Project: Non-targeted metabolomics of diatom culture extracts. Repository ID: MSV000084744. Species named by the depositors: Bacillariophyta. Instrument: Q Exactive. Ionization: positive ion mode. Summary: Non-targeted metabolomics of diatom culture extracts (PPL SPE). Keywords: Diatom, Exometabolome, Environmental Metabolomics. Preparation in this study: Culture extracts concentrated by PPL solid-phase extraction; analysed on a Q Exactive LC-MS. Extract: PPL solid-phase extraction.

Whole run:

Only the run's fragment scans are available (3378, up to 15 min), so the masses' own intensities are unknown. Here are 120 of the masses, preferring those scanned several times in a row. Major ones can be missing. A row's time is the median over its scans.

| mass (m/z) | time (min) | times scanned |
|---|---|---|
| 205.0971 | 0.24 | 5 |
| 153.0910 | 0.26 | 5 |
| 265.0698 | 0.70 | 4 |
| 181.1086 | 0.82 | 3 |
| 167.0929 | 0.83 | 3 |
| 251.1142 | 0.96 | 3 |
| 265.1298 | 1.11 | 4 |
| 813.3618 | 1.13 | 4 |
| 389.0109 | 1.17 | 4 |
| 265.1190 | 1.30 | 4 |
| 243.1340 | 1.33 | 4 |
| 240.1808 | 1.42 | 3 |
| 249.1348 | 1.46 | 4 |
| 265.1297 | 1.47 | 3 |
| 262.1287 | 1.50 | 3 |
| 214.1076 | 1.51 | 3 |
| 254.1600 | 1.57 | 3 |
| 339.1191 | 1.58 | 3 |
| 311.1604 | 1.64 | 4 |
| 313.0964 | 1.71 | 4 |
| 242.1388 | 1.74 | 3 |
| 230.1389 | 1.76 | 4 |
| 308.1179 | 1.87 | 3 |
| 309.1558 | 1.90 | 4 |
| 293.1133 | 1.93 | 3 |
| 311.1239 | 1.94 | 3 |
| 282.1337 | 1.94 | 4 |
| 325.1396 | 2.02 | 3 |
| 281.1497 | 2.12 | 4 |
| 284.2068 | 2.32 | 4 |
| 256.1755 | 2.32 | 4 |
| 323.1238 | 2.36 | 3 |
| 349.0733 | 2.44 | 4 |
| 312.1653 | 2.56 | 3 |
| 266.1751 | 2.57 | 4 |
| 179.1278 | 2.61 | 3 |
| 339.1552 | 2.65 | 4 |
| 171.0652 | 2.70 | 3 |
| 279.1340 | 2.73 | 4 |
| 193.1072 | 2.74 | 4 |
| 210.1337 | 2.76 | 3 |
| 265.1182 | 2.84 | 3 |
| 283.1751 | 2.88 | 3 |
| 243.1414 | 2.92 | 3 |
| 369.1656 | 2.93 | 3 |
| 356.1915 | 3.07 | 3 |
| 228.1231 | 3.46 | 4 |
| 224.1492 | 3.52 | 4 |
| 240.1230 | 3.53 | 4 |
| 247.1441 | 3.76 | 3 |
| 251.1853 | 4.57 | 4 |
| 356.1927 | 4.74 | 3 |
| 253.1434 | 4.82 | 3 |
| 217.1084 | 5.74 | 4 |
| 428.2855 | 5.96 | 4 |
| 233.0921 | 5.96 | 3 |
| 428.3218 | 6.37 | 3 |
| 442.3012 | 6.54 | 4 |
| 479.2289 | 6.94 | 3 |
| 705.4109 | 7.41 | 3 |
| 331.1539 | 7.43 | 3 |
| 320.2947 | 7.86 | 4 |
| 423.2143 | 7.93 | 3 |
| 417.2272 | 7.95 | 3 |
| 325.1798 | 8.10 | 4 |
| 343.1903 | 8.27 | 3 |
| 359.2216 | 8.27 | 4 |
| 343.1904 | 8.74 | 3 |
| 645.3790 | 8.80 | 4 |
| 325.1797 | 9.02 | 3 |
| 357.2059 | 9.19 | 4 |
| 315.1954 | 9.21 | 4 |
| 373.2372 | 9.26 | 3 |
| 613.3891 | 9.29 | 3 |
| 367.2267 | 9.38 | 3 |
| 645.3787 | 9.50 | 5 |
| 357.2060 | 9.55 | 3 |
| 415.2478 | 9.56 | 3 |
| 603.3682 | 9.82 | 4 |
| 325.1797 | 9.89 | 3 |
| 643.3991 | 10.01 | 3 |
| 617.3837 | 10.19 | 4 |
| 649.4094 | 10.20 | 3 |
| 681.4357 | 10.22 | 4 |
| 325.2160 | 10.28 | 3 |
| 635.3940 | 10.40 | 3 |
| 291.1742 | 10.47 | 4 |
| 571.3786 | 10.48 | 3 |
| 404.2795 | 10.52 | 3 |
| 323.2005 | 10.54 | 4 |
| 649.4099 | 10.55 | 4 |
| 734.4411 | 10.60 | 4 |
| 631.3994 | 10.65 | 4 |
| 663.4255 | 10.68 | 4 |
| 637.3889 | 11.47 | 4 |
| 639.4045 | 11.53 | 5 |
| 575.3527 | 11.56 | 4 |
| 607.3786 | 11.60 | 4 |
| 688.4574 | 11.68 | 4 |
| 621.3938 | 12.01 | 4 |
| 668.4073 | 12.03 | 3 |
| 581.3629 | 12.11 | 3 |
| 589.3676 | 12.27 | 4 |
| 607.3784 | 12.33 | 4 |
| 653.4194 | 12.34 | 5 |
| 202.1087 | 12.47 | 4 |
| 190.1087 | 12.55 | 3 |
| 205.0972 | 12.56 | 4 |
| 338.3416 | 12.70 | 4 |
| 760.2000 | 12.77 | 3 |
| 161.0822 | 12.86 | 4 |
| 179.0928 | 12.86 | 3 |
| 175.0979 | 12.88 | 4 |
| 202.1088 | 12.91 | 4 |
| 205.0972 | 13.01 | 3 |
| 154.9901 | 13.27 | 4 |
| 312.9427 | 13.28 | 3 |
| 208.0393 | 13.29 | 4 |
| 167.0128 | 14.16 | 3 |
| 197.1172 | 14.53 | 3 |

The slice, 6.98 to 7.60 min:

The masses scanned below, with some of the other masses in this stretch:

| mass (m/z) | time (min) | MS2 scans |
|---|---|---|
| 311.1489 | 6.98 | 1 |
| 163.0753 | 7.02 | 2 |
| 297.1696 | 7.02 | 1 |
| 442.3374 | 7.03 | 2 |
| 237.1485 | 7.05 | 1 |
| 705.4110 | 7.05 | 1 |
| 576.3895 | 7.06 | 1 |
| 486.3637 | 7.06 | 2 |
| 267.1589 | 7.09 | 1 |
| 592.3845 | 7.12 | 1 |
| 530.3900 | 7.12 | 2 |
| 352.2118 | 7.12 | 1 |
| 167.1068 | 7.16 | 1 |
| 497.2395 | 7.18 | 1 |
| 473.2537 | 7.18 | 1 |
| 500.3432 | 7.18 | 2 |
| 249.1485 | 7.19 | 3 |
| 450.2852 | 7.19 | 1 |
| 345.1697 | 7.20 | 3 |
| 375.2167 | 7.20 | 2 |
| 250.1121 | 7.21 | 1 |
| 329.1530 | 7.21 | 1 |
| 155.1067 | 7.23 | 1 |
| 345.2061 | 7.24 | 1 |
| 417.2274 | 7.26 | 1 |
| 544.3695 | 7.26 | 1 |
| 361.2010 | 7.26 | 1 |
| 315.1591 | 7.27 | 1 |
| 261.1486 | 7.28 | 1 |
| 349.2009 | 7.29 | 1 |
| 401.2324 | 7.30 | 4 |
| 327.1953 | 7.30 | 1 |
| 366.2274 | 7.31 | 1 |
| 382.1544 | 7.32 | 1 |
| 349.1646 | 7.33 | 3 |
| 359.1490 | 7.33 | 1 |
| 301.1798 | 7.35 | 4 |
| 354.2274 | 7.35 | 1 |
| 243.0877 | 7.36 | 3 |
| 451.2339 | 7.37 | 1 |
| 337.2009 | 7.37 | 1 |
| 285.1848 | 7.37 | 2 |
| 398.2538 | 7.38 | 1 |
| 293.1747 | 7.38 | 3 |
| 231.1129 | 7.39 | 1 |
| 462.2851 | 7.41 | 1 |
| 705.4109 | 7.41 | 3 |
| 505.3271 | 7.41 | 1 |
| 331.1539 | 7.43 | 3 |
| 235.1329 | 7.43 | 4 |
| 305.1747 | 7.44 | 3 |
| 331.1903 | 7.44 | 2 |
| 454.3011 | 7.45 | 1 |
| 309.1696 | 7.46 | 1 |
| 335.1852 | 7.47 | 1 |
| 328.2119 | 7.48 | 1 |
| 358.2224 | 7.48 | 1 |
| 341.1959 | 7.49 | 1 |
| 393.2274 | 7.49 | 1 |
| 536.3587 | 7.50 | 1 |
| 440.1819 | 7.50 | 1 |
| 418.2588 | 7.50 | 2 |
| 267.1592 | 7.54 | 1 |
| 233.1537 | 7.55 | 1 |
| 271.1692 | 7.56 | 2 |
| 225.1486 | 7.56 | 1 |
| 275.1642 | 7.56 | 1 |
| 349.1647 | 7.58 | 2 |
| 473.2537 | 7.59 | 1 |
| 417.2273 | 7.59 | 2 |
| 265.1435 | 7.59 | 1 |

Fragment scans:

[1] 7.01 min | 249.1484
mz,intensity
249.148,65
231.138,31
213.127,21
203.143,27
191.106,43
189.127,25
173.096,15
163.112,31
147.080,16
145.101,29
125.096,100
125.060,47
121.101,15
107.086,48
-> Ion formula C15H21O3+; adduct and structure open. Confidence 1.00.
Fragment ions:
- 249.148 C15H21O3+ (precursor)
- 231.138 C15H19O2+ (loss of H2O)
- 213.127 C15H17O+ (loss of 2 H2O)
- 203.143 C14H19O+ (loss of CH2O2)
- 191.106 C12H15O2+ (loss of C3H6O)
- 189.127 C13H17O+ (loss of C2H4O2)
- 173.096 C12H13O+ (loss of C3H8O2)
- 163.112 C11H15O+ (loss of C4H6O2)
- 147.080 C10H11O+
- 125.096 C8H13O+
- 125.060 C7H9O2+
- 107.086 C8H11+

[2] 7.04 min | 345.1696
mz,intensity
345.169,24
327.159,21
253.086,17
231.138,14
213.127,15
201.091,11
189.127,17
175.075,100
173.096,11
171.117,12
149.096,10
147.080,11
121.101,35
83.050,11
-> Ion formula C20H25O5+; adduct and structure open. Confidence 1.00.
Fragment ions:
- 345.169 C20H25O5+ (precursor)
- 327.159 C20H23O4+ (loss of H2O)
- 231.138 C15H19O2+
- 213.127 C15H17O+
- 201.091 C13H13O2+
- 189.127 C13H17O+
- 175.075 C11H11O2+
- 173.096 C12H13O+
- 171.117 C13H15+
- 147.080 C10H11O+
- 83.050 C5H7O+

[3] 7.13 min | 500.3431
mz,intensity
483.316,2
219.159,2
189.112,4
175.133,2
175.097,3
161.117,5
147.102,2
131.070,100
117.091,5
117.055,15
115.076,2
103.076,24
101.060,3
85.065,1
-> Likely formula C23H46O10 ([M+NH4]+, ion C23H50NO10+). Confidence 0.93.
Fragment ions:
- 161.117 C8H17O3+
- 131.070 C6H11O3+
- 117.091 C6H13O2+
- 117.055 C5H9O3+
- 103.076 C5H11O2+

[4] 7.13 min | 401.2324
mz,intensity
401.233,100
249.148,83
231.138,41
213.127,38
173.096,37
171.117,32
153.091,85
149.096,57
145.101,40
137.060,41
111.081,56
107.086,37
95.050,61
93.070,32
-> Ion formula C24H33O5+; adduct and structure open. Confidence 1.00.
Fragment ions:
- 401.233 C24H33O5+ (precursor)
- 249.148 C15H21O3+
- 231.138 C15H19O2+
- 213.127 C15H17O+
- 173.096 C12H13O+
- 171.117 C13H15+
- 153.091 C9H13O2+
- 137.060 C8H9O2+
- 111.081 C7H11O+
- 107.086 C8H11+
- 95.050 C6H7O+
- 93.070 C7H9+

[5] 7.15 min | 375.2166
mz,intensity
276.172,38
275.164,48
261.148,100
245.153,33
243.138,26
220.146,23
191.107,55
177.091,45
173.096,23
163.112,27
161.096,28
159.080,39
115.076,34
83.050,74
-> Ion formula C22H31O5+; adduct and structure open. Confidence 1.00.
Fragment ions:
- 276.172 C17H24O3+•
- 275.164 C17H23O3+
- 261.148 C16H21O3+
- 245.153 C16H21O2+
- 243.138 C16H19O2+
- 220.146 C14H20O2+•
- 191.107 C12H15O2+
- 177.091 C11H13O2+
- 173.096 C12H13O+
- 163.112 C11H15O+
- 161.096 C11H13O+
- 159.080 C11H11O+
- 115.076 C6H11O2+
- 83.050 C5H7O+

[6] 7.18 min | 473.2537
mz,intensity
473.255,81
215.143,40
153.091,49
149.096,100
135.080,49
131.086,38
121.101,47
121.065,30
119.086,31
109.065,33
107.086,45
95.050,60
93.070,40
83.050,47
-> Likely formula C27H36O7 ([M+H]+, ion C27H37O7+). Confidence 0.75.
Fragment ions:
- 473.255 C27H37O7+ (precursor)
- 215.143 C15H19O+
- 153.091 C9H13O2+
- 131.086 C10H11+
- 121.065 C8H9O+
- 119.086 C9H11+
- 109.065 C7H9O+
- 107.086 C8H11+
- 95.050 C6H7O+
- 93.070 C7H9+
- 83.050 C5H7O+

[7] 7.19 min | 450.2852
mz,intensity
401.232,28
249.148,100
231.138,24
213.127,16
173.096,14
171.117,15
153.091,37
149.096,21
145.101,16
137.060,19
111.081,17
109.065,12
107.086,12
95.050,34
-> Ion formula C25H40NO6+; adduct and structure open. Confidence 1.00.
Fragment ions:
- 401.232 C24H33O5+
- 249.148 C15H21O3+
- 231.138 C15H19O2+
- 213.127 C15H17O+
- 173.096 C12H13O+
- 171.117 C13H15+
- 153.091 C9H13O2+
- 137.060 C8H9O2+
- 111.081 C7H11O+
- 109.065 C7H9O+
- 107.086 C8H11+
- 95.050 C6H7O+

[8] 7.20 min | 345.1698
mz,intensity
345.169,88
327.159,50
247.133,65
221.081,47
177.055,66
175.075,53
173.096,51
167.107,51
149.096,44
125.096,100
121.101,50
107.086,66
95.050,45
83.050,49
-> Ion formula C20H25O5+; adduct and structure open. Confidence 1.00.
Fragment ions:
- 345.169 C20H25O5+ (precursor)
- 327.159 C20H23O4+ (loss of H2O)
- 247.133 C15H19O3+ (loss of C5H6O2)
- 221.081 C12H13O4+
- 177.055 C10H9O3+
- 175.075 C11H11O2+
- 173.096 C12H13O+
- 167.107 C10H15O2+
- 125.096 C8H13O+
- 107.086 C8H11+
- 95.050 C6H7O+
- 83.050 C5H7O+

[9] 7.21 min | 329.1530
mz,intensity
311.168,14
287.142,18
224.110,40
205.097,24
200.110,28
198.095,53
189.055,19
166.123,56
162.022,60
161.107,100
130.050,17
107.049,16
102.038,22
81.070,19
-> Likely formula C15H24N2O4S ([M+H]+, ion C15H25N2O4S+). Confidence 0.97.
Fragment ions:
- 287.142 C13H23N2O3S+ (loss of C2H2O)
- 224.110 C12H18NOS+
- 205.097 C11H13N2O2+
- 200.110 C10H18NOS+
- 198.095 C10H16NOS+
- 166.123 C10H16NO+
- 162.022 C5H8NO3S+
- 161.107 C10H13N2+
- 130.050 C5H8NO3+
- 107.049 C7H7O+
- 102.038 C4H8NS+
- 81.070 C6H9+

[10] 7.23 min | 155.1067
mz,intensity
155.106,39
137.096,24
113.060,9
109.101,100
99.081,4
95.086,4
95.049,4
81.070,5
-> Likely formula C9H14O2 ([M+H]+, ion C9H15O2+). Confidence 0.97.
Fragment ions:
- 155.106 C9H15O2+ (precursor)
- 137.096 C9H13O+ (loss of H2O)
- 113.060 C6H9O2+ (loss of C3H6)
- 109.101 C8H13+ (loss of CH2O2)
- 81.070 C6H9+ (loss of C3H6O2)
Possible structures for C9H14O2 [M+H]+ (probability):
- 2-nonen-4-olide, CCCCCC1C=CC(=O)O1: 0.43
- 2-butan-2-yl-2,3-dihydropyran-6-one, CCC(C)C1CC=CC(=O)O1: 0.05
- 2-butyl-3-methyl-2H-furan-5-one, CCCCC1OC(=O)C=C1C: 0.03
- none of these: 0.49

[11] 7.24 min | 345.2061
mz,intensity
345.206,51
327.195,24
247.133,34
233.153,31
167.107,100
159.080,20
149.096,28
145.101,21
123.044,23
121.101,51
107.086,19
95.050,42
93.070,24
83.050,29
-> Ion formula C21H29O4+; adduct and structure open. Confidence 1.00.
Fragment ions:
- 345.206 C21H29O4+ (precursor)
- 327.195 C21H27O3+ (loss of H2O)
- 247.133 C15H19O3+ (loss of C6H10O)
- 233.153 C15H21O2+
- 167.107 C10H15O2+
- 159.080 C11H11O+
- 123.044 C7H7O2+
- 107.086 C8H11+
- 95.050 C6H7O+
- 93.070 C7H9+
- 83.050 C5H7O+

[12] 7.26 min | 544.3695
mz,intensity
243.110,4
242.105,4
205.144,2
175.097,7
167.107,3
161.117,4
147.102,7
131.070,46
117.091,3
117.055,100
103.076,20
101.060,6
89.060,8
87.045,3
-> Likely formula C25H50O11 ([M+NH4]+, ion C25H54NO11+). Confidence 0.99.
Fragment ions:
- 175.097 C8H15O4+
- 147.102 C7H15O3+
- 131.070 C6H11O3+
- 117.055 C5H9O3+
- 103.076 C5H11O2+
- 101.060 C5H9O2+
- 89.060 C4H9O2+

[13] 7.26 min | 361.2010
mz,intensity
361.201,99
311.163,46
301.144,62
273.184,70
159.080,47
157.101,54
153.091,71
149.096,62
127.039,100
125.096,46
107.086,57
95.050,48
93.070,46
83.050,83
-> Ion formula C21H29O5+; adduct and structure open. Confidence 1.00.
Fragment ions:
- 361.201 C21H29O5+ (precursor)
- 301.144 C18H21O4+ (loss of C3H8O)
- 273.184 C18H25O2+ (loss of C3H4O3)
- 159.080 C11H11O+
- 157.101 C12H13+
- 153.091 C9H13O2+
- 127.039 C6H7O3+
- 125.096 C8H13O+
- 107.086 C8H11+
- 95.050 C6H7O+
- 93.070 C7H9+
- 83.050 C5H7O+

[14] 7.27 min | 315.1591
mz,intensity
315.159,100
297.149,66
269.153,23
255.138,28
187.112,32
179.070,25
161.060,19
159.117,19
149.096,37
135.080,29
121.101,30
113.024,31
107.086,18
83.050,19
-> Ion formula C19H23O4+; adduct and structure open. Confidence 1.00.
Fragment ions:
- 315.159 C19H23O4+ (precursor)
- 297.149 C19H21O3+ (loss of H2O)
- 269.153 C18H21O2+ (loss of CH2O2)
- 255.138 C17H19O2+ (loss of C2H4O2)
- 187.112 C13H15O+
- 179.070 C10H11O3+
- 161.060 C10H9O2+
- 159.117 C12H15+
- 113.024 C5H5O3+
- 107.086 C8H11+
- 83.050 C5H7O+

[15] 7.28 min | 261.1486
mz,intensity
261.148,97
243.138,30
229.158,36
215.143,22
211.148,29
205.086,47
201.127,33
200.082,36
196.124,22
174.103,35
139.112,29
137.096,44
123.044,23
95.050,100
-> Ion formula C16H21O3+; adduct and structure open. Confidence 1.00.
Fragment ions:
- 261.148 C16H21O3+ (precursor)
- 243.138 C16H19O2+ (loss of H2O)
- 215.143 C15H19O+ (loss of CH2O2)
- 205.086 C12H13O3+ (loss of C4H8)
- 201.127 C14H17O+ (loss of C2H4O2)
- 196.124 C15H16+•
- 139.112 C9H15O+
- 137.096 C9H13O+
- 123.044 C7H7O2+
- 95.050 C6H7O+

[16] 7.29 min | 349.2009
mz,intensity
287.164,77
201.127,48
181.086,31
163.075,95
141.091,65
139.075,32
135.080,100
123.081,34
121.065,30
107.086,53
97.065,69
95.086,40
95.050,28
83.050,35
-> Ion formula C20H29O5+; adduct and structure open. Confidence 1.00.
Fragment ions:
- 287.164 C18H23O3+ (loss of C2H6O2)
- 201.127 C14H17O+
- 181.086 C10H13O3+
- 163.075 C10H11O2+
- 141.091 C8H13O2+
- 139.075 C8H11O2+
- 121.065 C8H9O+
- 107.086 C8H11+
- 97.065 C6H9O+
- 95.086 C7H11+
- 95.050 C6H7O+
- 83.050 C5H7O+

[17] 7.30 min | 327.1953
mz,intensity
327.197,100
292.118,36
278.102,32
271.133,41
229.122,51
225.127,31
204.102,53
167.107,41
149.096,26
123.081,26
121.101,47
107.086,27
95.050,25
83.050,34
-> Ion formula C21H27O3+; adduct and structure open. Confidence 1.00.
Fragment ions:
- 327.197 C21H27O3+ (precursor)
- 271.133 C17H19O3+ (loss of C4H8)
- 229.122 C15H17O2+ (loss of C6H10O)
- 225.127 C16H17O+
- 167.107 C10H15O2+
- 107.086 C8H11+
- 95.050 C6H7O+
- 83.050 C5H7O+

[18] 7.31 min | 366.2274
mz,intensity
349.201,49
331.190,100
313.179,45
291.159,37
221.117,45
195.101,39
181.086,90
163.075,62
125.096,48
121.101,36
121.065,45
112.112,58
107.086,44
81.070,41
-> Ion formula C20H32NO5+; adduct and structure open. Confidence 1.00.
Fragment ions:
- 349.201 C20H29O5+ (loss of NH3)
- 331.190 C20H27O4+ (loss of H2O + NH3)
- 291.159 C17H23O4+ (loss of C3H9NO)
- 221.117 C13H17O3+
- 195.101 C11H15O3+
- 181.086 C10H13O3+
- 163.075 C10H11O2+
- 125.096 C8H13O+
- 121.065 C8H9O+
- 107.086 C8H11+
- 81.070 C6H9+

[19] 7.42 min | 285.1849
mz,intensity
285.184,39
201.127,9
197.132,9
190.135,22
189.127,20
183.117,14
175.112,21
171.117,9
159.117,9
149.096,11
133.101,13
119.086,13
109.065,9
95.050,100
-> Ion formula C19H25O2+; adduct and structure open. Confidence 1.00.
Fragment ions:
- 285.184 C19H25O2+ (precursor)
- 201.127 C14H17O+ (loss of C5H8O)
- 197.132 C15H17+ (loss of C4H8O2)
- 190.135 C13H18O+•
- 189.127 C13H17O+ (loss of C6H8O)
- 183.117 C14H15+
- 175.112 C12H15O+
- 171.117 C13H15+
- 159.117 C12H15+
- 119.086 C9H11+
- 109.065 C7H9O+
- 95.050 C6H7O+

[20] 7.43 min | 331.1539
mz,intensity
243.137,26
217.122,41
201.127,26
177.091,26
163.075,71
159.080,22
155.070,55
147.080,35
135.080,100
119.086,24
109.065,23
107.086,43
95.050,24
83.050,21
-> Ion formula C19H23O5+; adduct and structure open. Confidence 1.00.
Fragment ions:
- 243.137 C16H19O2+ (loss of C3H4O3)
- 217.122 C14H17O2+
- 201.127 C14H17O+
- 177.091 C11H13O2+
- 163.075 C10H11O2+
- 159.080 C11H11O+
- 155.070 C8H11O3+
- 147.080 C10H11O+
- 119.086 C9H11+
- 109.065 C7H9O+
- 107.086 C8H11+
- 95.050 C6H7O+
- 83.050 C5H7O+

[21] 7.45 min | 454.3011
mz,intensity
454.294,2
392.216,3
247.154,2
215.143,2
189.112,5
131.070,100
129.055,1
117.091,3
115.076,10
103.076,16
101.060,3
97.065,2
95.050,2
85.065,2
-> Best ion formula, uncertain: C21H44NO9+. Confidence 0.66.
Fragment ions:
- 189.112 C9H17O4+
- 131.070 C6H11O3+
- 115.076 C6H11O2+
- 103.076 C5H11O2+

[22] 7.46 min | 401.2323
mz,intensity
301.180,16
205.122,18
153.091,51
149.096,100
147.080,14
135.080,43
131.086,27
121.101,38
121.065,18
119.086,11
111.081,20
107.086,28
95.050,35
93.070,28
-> Ion formula C24H33O5+; adduct and structure open. Confidence 1.00.
Fragment ions:
- 301.180 C19H25O3+
- 205.122 C13H17O2+
- 153.091 C9H13O2+
- 147.080 C10H11O+
- 131.086 C10H11+
- 121.065 C8H9O+
- 119.086 C9H11+
- 111.081 C7H11O+
- 107.086 C8H11+
- 95.050 C6H7O+
- 93.070 C7H9+

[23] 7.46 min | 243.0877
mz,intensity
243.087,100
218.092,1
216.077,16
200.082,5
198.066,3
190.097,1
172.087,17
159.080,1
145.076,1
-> lumichrome, C12H10N4O2, [M+H]+, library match (level 2). SMILES Cc1cc2nc3nc(O)nc(O)c3nc2cc1C.
Fragment ions:
- 243.087 C12H11N4O2+ (precursor)
- 216.077 C11H10N3O2+ (loss of HCN)
- 200.082 C11H10N3O+ (loss of HNCO)
- 198.066 C11H8N3O+ (loss of CH3NO)
- 172.087 C10H10N3+ (loss of C2HNO2)

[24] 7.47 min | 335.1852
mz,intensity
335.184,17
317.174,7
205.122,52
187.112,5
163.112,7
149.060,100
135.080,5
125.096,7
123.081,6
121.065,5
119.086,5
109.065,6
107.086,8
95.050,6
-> Ion formula C19H27O5+; adduct and structure open. Confidence 0.99.
Fragment ions:
- 335.184 C19H27O5+ (precursor)
- 205.122 C13H17O2+
- 187.112 C13H15O+
- 163.112 C11H15O+
- 149.060 C9H9O2+
- 125.096 C8H13O+
- 121.065 C8H9O+
- 119.086 C9H11+
- 109.065 C7H9O+
- 107.086 C8H11+
- 95.050 C6H7O+

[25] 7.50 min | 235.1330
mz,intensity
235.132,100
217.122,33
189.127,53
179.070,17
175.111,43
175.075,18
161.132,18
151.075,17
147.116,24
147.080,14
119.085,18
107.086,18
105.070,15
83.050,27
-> Ion formula C14H19O3+; adduct and structure open. Confidence 1.00.
Fragment ions:
- 235.132 C14H19O3+ (precursor)
- 217.122 C14H17O2+ (loss of H2O)
- 189.127 C13H17O+ (loss of CH2O2)
- 179.070 C10H11O3+ (loss of C4H8)
- 175.111 C12H15O+ (loss of C2H4O2)
- 175.075 C11H11O2+ (loss of C3H8O)
- 161.132 C12H17+ (loss of C2H2O3)
- 151.075 C9H11O2+ (loss of C5H8O)
- 147.116 C11H15+ (loss of C3H4O3)
- 147.080 C10H11O+ (loss of C4H8O2)
- 119.085 C9H11+
- 107.086 C8H11+
- 105.070 C8H9+
- 83.050 C5H7O+

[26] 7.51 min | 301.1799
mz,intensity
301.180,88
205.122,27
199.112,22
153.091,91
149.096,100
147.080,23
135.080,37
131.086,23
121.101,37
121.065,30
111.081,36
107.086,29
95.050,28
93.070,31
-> Ion formula C19H25O3+; adduct and structure open. Confidence 1.00.
Fragment ions:
- 301.180 C19H25O3+ (precursor)
- 205.122 C13H17O2+ (loss of C6H8O)
- 199.112 C14H15O+
- 153.091 C9H13O2+
- 147.080 C10H11O+
- 131.086 C10H11+
- 121.065 C8H9O+
- 111.081 C7H11O+
- 107.086 C8H11+
- 95.050 C6H7O+
- 93.070 C7H9+

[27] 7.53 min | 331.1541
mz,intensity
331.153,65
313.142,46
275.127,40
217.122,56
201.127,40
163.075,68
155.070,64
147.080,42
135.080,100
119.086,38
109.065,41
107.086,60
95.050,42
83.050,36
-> Ion formula C19H23O5+; adduct and structure open. Confidence 1.00.
Fragment ions:
- 331.153 C19H23O5+ (precursor)
- 275.127 C16H19O4+ (loss of C3H4O)
- 217.122 C14H17O2+
- 201.127 C14H17O+
- 163.075 C10H11O2+
- 155.070 C8H11O3+
- 147.080 C10H11O+
- 119.086 C9H11+
- 109.065 C7H9O+
- 107.086 C8H11+
- 95.050 C6H7O+
- 83.050 C5H7O+

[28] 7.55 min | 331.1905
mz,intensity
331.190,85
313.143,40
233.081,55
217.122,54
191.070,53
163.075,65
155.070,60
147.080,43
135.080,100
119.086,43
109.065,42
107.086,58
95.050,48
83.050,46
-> Ion formula C20H27O4+; adduct and structure open. Confidence 0.99.
Fragment ions:
- 331.190 C20H27O4+ (precursor)
- 233.081 C13H13O4+ (loss of C7H14)
- 217.122 C14H17O2+
- 191.070 C11H11O3+
- 163.075 C10H11O2+
- 155.070 C8H11O3+
- 147.080 C10H11O+
- 119.086 C9H11+
- 109.065 C7H9O+
- 107.086 C8H11+
- 95.050 C6H7O+
- 83.050 C5H7O+

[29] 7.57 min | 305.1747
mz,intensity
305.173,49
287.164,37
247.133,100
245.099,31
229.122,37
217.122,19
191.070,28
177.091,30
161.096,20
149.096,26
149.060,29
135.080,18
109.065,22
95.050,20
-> Ion formula C18H25O4+; adduct and structure open. Confidence 1.00.
Fragment ions:
- 305.173 C18H25O4+ (precursor)
- 287.164 C18H23O3+ (loss of H2O)
- 247.133 C15H19O3+ (loss of C3H6O)
- 229.122 C15H17O2+ (loss of C3H8O2)
- 217.122 C14H17O2+ (loss of C4H8O2)
- 191.070 C11H11O3+
- 177.091 C11H13O2+
- 161.096 C11H13O+
- 149.060 C9H9O2+
- 109.065 C7H9O+
- 95.050 C6H7O+

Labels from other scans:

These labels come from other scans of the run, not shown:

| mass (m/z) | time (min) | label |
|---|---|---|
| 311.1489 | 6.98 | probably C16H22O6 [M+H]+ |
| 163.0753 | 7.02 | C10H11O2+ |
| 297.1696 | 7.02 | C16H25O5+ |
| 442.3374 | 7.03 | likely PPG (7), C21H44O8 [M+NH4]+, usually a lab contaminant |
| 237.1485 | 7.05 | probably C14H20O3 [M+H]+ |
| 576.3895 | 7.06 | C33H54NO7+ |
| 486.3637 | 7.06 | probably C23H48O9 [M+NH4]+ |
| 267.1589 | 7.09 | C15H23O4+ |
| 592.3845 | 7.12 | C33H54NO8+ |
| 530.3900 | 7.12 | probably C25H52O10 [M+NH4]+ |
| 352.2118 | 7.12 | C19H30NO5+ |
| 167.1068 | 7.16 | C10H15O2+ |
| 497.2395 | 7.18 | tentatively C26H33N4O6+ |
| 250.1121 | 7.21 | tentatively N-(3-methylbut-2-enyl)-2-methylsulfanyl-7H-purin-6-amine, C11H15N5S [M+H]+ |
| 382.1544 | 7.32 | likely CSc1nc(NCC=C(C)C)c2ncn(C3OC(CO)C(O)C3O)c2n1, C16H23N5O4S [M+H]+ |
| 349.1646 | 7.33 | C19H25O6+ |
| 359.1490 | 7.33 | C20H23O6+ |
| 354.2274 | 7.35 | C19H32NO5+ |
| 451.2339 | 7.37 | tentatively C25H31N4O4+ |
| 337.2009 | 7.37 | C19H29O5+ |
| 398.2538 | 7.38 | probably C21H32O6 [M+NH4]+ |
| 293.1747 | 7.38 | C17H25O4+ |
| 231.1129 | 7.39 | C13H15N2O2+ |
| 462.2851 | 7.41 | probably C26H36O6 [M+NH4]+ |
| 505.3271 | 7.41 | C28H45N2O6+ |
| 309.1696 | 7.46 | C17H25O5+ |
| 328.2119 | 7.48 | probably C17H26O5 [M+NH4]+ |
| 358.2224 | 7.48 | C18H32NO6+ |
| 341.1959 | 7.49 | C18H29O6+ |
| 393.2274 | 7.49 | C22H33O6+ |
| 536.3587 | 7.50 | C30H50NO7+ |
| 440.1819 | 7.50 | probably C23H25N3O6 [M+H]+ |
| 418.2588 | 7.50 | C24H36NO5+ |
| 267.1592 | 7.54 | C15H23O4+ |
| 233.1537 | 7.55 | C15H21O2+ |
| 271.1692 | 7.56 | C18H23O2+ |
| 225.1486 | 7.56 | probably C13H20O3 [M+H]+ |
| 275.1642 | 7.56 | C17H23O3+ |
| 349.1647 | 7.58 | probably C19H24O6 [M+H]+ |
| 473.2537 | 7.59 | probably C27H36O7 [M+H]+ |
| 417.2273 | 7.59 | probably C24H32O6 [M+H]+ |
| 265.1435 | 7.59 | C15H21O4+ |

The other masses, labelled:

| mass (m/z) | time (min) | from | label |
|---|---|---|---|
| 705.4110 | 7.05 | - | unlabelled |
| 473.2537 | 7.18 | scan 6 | probably C27H36O7 [M+H]+ |
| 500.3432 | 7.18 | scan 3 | probably C23H46O10 [M+NH4]+ |
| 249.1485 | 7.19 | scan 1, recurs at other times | C15H21O3+ (perhaps background, or a peak's tail) |
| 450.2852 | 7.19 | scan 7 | C25H40NO6+ |
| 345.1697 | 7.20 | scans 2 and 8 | C20H25O5+ |
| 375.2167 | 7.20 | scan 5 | C22H31O5+ |
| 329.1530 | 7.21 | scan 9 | probably C15H24N2O4S [M+H]+ |
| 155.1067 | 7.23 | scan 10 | probably C9H14O2 [M+H]+ |
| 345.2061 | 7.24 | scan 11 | C21H29O4+ |
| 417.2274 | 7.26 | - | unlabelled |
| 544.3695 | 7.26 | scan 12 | probably C25H50O11 [M+NH4]+ |
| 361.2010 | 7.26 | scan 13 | C21H29O5+ |
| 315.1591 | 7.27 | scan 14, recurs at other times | C19H23O4+ (perhaps background, or a peak's tail) |
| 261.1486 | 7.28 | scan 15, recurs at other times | C16H21O3+ (perhaps background, or a peak's tail) |
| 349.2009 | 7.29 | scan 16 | C20H29O5+ |
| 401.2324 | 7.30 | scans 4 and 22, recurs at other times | C24H33O5+ (perhaps background, or a peak's tail) |
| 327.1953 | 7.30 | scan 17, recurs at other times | C21H27O3+ (perhaps background, or a peak's tail) |
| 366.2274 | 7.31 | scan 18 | C20H32NO5+ |
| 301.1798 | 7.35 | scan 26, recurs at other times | C19H25O3+ (perhaps background, or a peak's tail) |
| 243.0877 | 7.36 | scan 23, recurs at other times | putatively lumichrome, C12H10N4O2 [M+H]+ (perhaps background, or a peak's tail) |
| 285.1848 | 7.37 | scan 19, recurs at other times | C19H25O2+ (perhaps background, or a peak's tail) |
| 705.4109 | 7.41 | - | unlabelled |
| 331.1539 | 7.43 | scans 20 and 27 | C19H23O5+ |
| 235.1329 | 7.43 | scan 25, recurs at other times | C14H19O3+ (perhaps background, or a peak's tail) |
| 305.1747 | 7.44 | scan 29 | C18H25O4+ |
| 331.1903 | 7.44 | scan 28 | C20H27O4+ |
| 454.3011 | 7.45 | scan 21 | tentatively C21H44NO9+ |
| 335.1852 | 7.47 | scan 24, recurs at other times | C19H27O5+ (perhaps background, or a peak's tail) |